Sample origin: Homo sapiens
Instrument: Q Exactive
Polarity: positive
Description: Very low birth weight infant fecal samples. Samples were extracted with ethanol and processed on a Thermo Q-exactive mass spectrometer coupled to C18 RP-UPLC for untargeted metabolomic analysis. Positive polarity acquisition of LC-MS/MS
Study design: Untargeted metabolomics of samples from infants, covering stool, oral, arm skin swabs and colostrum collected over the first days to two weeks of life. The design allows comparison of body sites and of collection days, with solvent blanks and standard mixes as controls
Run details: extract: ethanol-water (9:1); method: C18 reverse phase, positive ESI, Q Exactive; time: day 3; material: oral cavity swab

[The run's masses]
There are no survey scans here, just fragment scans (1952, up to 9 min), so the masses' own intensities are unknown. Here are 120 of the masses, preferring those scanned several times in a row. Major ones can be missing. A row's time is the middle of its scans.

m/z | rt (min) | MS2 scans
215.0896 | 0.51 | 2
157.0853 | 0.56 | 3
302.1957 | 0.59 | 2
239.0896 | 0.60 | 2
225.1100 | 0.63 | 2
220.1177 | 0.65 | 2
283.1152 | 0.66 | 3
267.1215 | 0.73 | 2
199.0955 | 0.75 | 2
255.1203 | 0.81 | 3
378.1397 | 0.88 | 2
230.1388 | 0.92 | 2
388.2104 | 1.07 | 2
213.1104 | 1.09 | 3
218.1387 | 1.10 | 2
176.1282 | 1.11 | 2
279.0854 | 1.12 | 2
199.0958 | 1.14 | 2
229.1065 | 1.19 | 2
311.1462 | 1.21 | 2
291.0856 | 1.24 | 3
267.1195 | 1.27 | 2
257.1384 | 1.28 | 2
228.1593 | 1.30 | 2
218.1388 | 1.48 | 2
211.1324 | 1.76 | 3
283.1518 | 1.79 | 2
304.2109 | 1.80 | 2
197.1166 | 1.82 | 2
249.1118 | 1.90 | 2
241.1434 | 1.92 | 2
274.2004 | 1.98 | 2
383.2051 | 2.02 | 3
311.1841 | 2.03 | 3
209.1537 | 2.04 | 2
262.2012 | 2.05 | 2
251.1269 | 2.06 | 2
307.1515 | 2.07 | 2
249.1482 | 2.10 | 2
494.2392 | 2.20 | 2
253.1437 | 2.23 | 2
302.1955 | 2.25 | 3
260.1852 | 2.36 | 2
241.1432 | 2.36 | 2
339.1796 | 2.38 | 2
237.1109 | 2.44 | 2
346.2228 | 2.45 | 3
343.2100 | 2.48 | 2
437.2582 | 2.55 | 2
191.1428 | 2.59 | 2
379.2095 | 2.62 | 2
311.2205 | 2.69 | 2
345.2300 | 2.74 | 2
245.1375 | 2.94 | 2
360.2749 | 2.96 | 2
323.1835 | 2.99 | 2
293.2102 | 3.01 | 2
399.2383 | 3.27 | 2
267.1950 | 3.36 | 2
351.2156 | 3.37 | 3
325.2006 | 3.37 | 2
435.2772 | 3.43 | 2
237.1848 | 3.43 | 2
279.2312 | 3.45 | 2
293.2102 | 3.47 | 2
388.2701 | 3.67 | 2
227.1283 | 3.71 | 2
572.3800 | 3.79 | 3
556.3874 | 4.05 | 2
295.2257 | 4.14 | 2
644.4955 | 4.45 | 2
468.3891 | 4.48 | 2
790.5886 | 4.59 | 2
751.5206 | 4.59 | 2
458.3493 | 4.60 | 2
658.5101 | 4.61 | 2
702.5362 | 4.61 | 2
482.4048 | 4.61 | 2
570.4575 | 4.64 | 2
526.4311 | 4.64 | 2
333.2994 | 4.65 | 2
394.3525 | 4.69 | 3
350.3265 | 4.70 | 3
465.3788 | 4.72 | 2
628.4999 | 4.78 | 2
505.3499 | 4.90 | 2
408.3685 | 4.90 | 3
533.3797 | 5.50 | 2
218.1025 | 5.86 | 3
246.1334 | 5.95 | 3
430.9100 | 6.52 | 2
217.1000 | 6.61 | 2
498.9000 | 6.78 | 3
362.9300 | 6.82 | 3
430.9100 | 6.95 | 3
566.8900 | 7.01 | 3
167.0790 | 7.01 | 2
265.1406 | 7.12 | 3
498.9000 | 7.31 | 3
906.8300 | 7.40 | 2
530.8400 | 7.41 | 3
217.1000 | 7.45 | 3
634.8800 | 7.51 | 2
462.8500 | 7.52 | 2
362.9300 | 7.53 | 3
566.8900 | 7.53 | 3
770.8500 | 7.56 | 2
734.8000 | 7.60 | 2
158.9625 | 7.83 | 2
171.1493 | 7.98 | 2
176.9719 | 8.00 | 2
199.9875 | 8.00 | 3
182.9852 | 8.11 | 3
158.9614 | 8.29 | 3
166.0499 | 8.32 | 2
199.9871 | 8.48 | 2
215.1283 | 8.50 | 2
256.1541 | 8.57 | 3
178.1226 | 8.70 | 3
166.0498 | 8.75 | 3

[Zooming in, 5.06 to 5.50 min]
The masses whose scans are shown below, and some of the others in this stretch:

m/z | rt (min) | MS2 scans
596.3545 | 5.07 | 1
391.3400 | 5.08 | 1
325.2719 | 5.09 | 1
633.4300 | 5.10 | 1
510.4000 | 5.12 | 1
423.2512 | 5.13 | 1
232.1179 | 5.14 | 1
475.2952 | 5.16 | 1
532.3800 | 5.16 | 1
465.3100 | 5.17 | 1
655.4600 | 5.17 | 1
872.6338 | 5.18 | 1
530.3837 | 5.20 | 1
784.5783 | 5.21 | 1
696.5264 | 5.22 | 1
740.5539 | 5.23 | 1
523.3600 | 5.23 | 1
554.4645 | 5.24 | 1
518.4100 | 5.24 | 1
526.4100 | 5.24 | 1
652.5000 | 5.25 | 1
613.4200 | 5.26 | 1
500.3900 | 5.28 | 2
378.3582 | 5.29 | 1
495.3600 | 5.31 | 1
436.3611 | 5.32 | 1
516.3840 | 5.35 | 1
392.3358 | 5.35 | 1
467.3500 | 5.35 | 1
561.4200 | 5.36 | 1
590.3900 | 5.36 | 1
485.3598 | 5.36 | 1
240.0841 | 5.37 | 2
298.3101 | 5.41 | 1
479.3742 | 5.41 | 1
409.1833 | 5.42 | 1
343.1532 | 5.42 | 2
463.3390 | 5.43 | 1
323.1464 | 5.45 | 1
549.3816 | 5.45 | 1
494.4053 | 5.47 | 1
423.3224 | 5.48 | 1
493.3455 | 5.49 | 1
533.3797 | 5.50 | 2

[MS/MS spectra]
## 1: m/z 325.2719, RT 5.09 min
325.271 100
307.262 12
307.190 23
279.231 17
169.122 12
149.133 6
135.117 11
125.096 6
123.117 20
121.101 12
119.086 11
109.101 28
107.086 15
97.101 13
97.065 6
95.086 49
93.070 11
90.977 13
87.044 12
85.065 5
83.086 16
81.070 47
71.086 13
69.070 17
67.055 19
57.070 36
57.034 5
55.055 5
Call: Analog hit: FA 18:1 | [M+H]+ | delta +42.0106 | +C2H2O. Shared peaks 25, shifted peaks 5. Ion C20H37O3+, neutral C20H36O3. The formula is firmer than the structure.
Peak assignments: 325.271 C20H37O3+ (precursor); 307.262 C20H35O2+; 169.122 C10H17O2+; 149.133 C11H17+; 135.117 C10H15+; 123.117 C9H15+; 119.086 C9H11+; 109.101 C8H13+; 107.086 C8H11+; 97.101 C7H13+; 97.065 C6H9O+; 95.086 C7H11+; 93.070 C7H9+; 85.065 C5H9O+; 83.086 C6H11+; 81.070 C6H9+; 71.086 C5H11+; 69.070 C5H9+; 67.055 C5H7+; 57.070 C4H9+; 57.034 C3H5O+; 55.055 C4H7+

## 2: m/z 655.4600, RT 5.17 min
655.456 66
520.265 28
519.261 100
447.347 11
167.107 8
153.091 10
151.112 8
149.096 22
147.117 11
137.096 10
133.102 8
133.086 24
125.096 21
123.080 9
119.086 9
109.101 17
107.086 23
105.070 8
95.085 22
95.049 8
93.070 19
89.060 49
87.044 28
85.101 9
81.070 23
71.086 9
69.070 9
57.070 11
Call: By mass alone: 147.117 C11H15+, 119.086 C9H11+, 109.101 C8H13+, 107.086 C8H11+, 95.085 C7H11+, 93.070 C7H9+, 89.060 C4H9O2+, 87.044 C4H7O2+, 85.101 C6H13+, 81.070 C6H9+, 71.086 C5H11+, 69.070 C5H9+, 57.070 C4H9+. Often a marker: 89.060 (polyethylene glycol unit); isomers are possible.

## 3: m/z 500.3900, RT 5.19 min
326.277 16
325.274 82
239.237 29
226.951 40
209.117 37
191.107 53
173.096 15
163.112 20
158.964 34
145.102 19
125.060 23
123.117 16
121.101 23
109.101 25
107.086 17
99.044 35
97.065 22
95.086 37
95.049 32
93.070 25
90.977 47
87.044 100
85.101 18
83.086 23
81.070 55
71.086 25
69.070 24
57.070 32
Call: C28H54NO6+; most likely C28H50O6 as [M+NH4]+. No structure assigned. A better scan would help confirm this. Confidence 0.76.
Peak assignments: 325.274 C20H37O3+; 239.237 C16H31O+; 209.117 C12H17O3+; 191.107 C12H15O2+; 173.096 C12H13O+; 163.112 C11H15O+; 145.102 C11H13+; 125.060 C7H9O2+; 123.117 C9H15+; 109.101 C8H13+; 107.086 C8H11+; 99.044 C5H7O2+; 97.065 C6H9O+; 95.086 C7H11+; 95.049 C6H7O+; 93.070 C7H9+; 87.044 C4H7O2+; 85.101 C6H13+; 83.086 C6H11+; 81.070 C6H9+; 71.086 C5H11+; 69.070 C5H9+; 57.070 C4H9+

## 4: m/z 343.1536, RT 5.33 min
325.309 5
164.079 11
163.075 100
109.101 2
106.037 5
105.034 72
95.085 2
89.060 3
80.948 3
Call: Tentatively Di(propylene glycol) dibenzoate, CC(COCC(C)OC(=O)c1ccccc1)OC(=O)c1ccccc1 (C20H22O5, [M+H]+). Confidence 0.60. Likely class: Benzene and substituted derivatives.
Peak assignments: 163.075 C10H11O2+; 105.034 C7H5O+
Candidates for C20H22O5 [M+H]+, with the chance of each: Di(propylene glycol) dibenzoate, CC(COCC(C)OC(=O)c1ccccc1)OC(=O)c1ccccc1 60%; 2-(2-benzoyloxypropoxy)propyl benzoate, CC(COC(=O)c1ccccc1)OCC(C)OC(=O)c1ccccc1 11%; 3-(3-benzoyloxypropoxy)propyl benzoate, O=C(OCCCOCCCOC(=O)c1ccccc1)c1ccccc1 10%; 2-(1-benzoyloxypropan-2-yloxy)propyl benzoate, CC(COC(=O)c1ccccc1)OC(C)COC(=O)c1ccccc1 9%; something else 10%

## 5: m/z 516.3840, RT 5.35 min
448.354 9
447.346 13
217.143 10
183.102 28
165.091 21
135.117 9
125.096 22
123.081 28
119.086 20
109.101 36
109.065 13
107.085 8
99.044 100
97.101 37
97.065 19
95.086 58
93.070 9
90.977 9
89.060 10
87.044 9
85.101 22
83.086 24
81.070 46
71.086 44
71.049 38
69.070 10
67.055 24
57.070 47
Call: Tentative composition C28H54NO7+.
Peak assignments: 217.143 C11H21O4+; 183.102 C10H15O3+; 165.091 C10H13O2+; 135.117 C10H15+; 119.086 C9H11+; 109.101 C8H13+; 109.065 C7H9O+; 107.085 C8H11+; 99.044 C5H7O2+; 97.101 C7H13+; 97.065 C6H9O+; 95.086 C7H11+; 93.070 C7H9+; 87.044 C4H7O2+; 85.101 C6H13+; 83.086 C6H11+; 81.070 C6H9+; 71.086 C5H11+; 71.049 C4H7O+; 69.070 C5H9+; 67.055 C5H7+; 57.070 C4H9+

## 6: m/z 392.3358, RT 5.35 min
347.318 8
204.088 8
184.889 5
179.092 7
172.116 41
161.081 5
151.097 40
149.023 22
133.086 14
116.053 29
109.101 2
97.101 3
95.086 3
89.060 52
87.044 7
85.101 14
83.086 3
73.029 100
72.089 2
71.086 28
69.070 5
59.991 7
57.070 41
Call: C21H46NO5+; most likely C21H42O5 as [M+NH4]+. No structure assigned. Confidence 0.76.
Peak assignments: 347.318 C20H43O4+; 179.092 C7H15O5+; 161.081 C7H13O4+; 151.097 C6H15O4+; 87.044 C4H7O2+; 85.101 C6H13+; 73.029 C3H5O2+; 71.086 C5H11+; 69.070 C5H9+; 57.070 C4H9+
Candidates for C21H42O5 [M+NH4]+, with the chance of each: CCCCCCCCCCCCCCOCCOCCOCCOC=O (in silico) 17%; something else 83%

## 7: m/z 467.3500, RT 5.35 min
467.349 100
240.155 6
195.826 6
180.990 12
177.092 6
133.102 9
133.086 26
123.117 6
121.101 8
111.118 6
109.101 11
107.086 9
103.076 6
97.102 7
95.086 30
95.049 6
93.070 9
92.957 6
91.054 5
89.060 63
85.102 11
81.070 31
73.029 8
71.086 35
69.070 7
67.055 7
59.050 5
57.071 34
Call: C29H48NaO3+; most likely C29H48O3 as [M+Na]+. No structure assigned. This ion alone may not settle the call. Confidence 0.72.
Peak assignments: 467.349 C29H48NaO3+ (precursor); 177.092 C11H13O2+; 123.117 C9H15+; 111.118 C8H15+; 109.101 C8H13+; 107.086 C8H11+; 103.076 C5H11O2+; 97.102 C7H13+; 95.086 C7H11+; 95.049 C6H7O+; 93.070 C7H9+; 91.054 C7H7+; 85.102 C6H13+; 81.070 C6H9+; 73.029 C3H5O2+; 71.086 C5H11+; 69.070 C5H9+; 67.055 C5H7+; 59.050 C3H7O+; 57.071 C4H9+

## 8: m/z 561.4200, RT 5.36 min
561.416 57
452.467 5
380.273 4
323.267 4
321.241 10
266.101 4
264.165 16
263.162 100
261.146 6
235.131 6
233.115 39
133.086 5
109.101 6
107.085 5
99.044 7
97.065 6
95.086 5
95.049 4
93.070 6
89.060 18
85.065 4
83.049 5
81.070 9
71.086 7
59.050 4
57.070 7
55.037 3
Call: By mass alone: 107.085 C8H11+, 95.086 C7H11+, 93.070 C7H9+, 89.060 C4H9O2+, 81.070 C6H9+, 71.086 C5H11+, 57.070 C4H9+. Often a marker: 89.060 (polyethylene glycol unit); isomers are possible.

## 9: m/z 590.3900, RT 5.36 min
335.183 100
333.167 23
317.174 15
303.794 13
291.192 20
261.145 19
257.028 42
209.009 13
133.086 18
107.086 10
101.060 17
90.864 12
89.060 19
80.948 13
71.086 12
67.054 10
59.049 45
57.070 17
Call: By mass alone: 107.086 C8H11+, 89.060 C4H9O2+, 71.086 C5H11+, 67.054 C5H7+, 59.049 C3H7O+, 57.070 C4H9+. Often a marker: 89.060 (polyethylene glycol unit); isomers are possible.

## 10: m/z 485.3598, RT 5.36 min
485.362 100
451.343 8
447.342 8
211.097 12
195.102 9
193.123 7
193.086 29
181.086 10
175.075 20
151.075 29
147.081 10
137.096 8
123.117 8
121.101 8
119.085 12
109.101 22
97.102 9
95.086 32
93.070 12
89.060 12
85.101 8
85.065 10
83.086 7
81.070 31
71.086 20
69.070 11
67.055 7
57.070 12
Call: Tentative composition C29H50NaO4+. Confidence 0.56.
Peak assignments: 485.362 C29H50NaO4+ (precursor); 447.342 C26H48NaO4+; 211.097 C11H15O4+; 195.102 C11H15O3+; 193.123 C12H17O2+; 193.086 C11H13O3+; 181.086 C10H13O3+; 175.075 C11H11O2+; 151.075 C9H11O2+; 147.081 C10H11O+; 137.096 C9H13O+; 123.117 C9H15+; 119.085 C9H11+; 109.101 C8H13+; 97.102 C7H13+; 95.086 C7H11+; 93.070 C7H9+; 85.101 C6H13+; 85.065 C5H9O+; 83.086 C6H11+; 81.070 C6H9+; 71.086 C5H11+; 69.070 C5H9+; 67.055 C5H7+; 57.070 C4H9+

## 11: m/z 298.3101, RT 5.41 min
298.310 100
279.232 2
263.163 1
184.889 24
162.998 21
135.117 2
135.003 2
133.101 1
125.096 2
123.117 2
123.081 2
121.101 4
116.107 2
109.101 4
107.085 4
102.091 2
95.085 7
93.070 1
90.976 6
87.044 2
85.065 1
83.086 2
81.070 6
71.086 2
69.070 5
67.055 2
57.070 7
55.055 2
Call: Tentative composition C19H40NO+.

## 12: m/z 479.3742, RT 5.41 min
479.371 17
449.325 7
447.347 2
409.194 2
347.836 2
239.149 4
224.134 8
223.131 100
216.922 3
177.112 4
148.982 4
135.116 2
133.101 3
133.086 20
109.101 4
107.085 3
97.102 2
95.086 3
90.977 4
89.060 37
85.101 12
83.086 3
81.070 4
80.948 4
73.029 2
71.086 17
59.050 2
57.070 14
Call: Tentative composition C27H52NaO5+. Confidence 0.78.
Peak assignments: 479.371 C27H52NaO5+ (precursor); 449.325 C25H46NaO5+; 223.131 C11H20NaO3+; 85.101 C6H13+; 71.086 C5H11+; 57.070 C4H9+

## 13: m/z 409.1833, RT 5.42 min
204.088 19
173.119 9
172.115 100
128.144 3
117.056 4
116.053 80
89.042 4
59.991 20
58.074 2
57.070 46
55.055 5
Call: Tentative composition C16H34KO9+. This ion alone may not settle the call. Much of the strong signal is not assigned to this ion.

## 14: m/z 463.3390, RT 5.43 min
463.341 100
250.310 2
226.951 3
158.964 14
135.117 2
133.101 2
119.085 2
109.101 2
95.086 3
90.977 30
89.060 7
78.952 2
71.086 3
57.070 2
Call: By mass alone: 135.117 C10H15+, 109.101 C8H13+, 95.086 C7H11+, 89.060 C4H9O2+, 71.086 C5H11+, 57.070 C4H9+. Often a marker: 89.060 (polyethylene glycol unit); isomers are possible.

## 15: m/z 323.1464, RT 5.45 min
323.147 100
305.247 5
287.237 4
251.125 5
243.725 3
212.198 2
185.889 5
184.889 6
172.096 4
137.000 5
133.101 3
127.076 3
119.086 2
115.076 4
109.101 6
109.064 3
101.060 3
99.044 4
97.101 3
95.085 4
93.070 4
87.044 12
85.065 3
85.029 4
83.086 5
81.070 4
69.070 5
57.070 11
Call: Tentative composition C15H24NaO6+. A better scan would help confirm this. Confidence 0.78.
Peak assignments: 323.147 C15H24NaO6+ (precursor); 251.125 C12H20NaO4+; 127.076 C7H11O2+; 119.086 C9H11+; 115.076 C6H11O2+; 109.101 C8H13+; 109.064 C7H9O+; 101.060 C5H9O2+; 99.044 C5H7O2+; 97.101 C7H13+; 95.085 C7H11+; 93.070 C7H9+; 87.044 C4H7O2+; 85.065 C5H9O+; 85.029 C4H5O2+; 83.086 C6H11+; 81.070 C6H9+; 69.070 C5H9+; 57.070 C4H9+

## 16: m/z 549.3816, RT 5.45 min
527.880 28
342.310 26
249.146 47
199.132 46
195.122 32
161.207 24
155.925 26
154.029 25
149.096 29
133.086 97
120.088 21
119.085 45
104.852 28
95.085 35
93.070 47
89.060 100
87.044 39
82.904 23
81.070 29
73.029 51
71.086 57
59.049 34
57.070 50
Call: By mass alone: 89.060 C4H9O2+, 87.044 C4H7O2+, 81.070 C6H9+, 73.029 C3H5O2+, 71.086 C5H11+, 59.049 C3H7O+, 57.070 C4H9+. Often a marker: 89.060 (polyethylene glycol unit); isomers are possible.

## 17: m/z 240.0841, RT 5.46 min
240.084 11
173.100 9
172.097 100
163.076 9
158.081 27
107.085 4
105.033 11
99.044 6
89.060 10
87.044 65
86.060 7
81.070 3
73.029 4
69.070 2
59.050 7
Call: C9H15NNaO5+; most likely C9H15NO5 as [M+Na]+. No structure assigned. This ion alone may not settle the call. Confidence 0.74.
Peak assignments: 240.084 C9H15NNaO5+ (precursor); 172.097 C8H14NO3+; 158.081 C7H12NO3+; 105.033 C7H5O+; 99.044 C5H7O2+; 89.060 C4H9O2+; 87.044 C4H7O2+; 86.060 C4H8NO+; 59.050 C3H7O+

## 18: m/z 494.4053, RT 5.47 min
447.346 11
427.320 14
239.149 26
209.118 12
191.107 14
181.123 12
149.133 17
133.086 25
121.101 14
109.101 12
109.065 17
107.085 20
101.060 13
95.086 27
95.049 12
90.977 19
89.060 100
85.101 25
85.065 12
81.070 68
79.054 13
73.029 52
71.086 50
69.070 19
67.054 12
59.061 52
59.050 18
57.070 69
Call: Tentatively CCCCCCCCCCCCCCCC(=O)OCCOCCOCCOCCOCCO or a related isomer (C26H52O7, [M+NH4]+). A better scan would help confirm this. Confidence 0.51.
Peak assignments: 239.149 C10H23O6+; 209.118 C12H17O3+; 191.107 C12H15O2+; 181.123 C11H17O2+; 149.133 C11H17+; 109.101 C8H13+; 109.065 C7H9O+; 107.085 C8H11+; 101.060 C5H9O2+; 95.086 C7H11+; 95.049 C6H7O+; 85.101 C6H13+; 85.065 C5H9O+; 81.070 C6H9+; 79.054 C6H7+; 73.029 C3H5O2+; 71.086 C5H11+; 69.070 C5H9+; 67.054 C5H7+; 59.050 C3H7O+; 57.070 C4H9+
Candidates for C26H52O7 [M+NH4]+, with the chance of each: CCCCCCCCCCCCCCCC(=O)OCCOCCOCCOCCOCCO 36%; something else 64%

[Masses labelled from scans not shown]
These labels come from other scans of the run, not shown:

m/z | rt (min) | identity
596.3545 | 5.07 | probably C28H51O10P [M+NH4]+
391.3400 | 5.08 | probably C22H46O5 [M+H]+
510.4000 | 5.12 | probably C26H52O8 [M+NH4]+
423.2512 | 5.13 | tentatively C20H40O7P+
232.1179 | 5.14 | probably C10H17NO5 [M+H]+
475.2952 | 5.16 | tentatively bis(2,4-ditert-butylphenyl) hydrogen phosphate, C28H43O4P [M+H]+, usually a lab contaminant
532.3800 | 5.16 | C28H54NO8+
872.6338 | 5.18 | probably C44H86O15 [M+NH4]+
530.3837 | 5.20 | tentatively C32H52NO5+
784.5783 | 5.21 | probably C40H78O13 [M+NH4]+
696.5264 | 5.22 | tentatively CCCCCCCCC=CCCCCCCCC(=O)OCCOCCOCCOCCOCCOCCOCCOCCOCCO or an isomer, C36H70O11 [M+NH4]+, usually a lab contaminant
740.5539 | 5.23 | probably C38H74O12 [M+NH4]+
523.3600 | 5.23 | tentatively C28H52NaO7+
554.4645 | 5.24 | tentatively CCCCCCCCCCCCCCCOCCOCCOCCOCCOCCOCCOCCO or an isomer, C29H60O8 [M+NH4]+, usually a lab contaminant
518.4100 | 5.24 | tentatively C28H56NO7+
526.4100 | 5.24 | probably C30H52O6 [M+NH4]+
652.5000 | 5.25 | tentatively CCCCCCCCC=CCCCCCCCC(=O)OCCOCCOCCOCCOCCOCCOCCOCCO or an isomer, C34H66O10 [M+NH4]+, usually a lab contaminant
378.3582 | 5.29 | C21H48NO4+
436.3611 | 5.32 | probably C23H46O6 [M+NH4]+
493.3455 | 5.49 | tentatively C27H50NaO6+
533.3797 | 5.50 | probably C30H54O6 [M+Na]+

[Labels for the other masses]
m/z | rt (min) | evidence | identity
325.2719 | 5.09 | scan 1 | probably C20H36O3 [M+H]+
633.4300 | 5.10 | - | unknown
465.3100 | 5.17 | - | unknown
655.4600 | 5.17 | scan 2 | unknown
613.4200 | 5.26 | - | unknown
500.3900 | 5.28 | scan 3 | probably C28H50O6 [M+NH4]+
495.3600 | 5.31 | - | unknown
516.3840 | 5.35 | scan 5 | tentatively C28H54NO7+
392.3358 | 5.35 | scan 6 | probably C21H42O5 [M+NH4]+
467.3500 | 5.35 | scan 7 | probably C29H48O3 [M+Na]+
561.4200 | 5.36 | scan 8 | unknown
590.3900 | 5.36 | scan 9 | unknown
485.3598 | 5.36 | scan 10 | tentatively C29H50NaO4+
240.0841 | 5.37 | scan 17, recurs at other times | probably C9H15NO5 [M+Na]+ (perhaps background, or a peak's tail)
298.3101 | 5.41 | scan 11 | tentatively C19H40NO+
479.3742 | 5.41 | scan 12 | tentatively C27H52NaO5+
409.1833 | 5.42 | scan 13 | tentatively C16H34KO9+ (the spectrum may be mixed)
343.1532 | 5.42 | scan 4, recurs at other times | tentatively Di(propylene glycol) dibenzoate, C20H22O5 [M+H]+, usually a lab contaminant (perhaps background, or a peak's tail)
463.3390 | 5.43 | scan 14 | unknown
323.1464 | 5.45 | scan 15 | tentatively C15H24NaO6+
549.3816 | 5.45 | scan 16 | unknown
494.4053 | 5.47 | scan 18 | tentatively CCCCCCCCCCCCCCCC(=O)OCCOCCOCCOCCOCCO or an isomer, C26H52O7 [M+NH4]+, usually a lab contaminant
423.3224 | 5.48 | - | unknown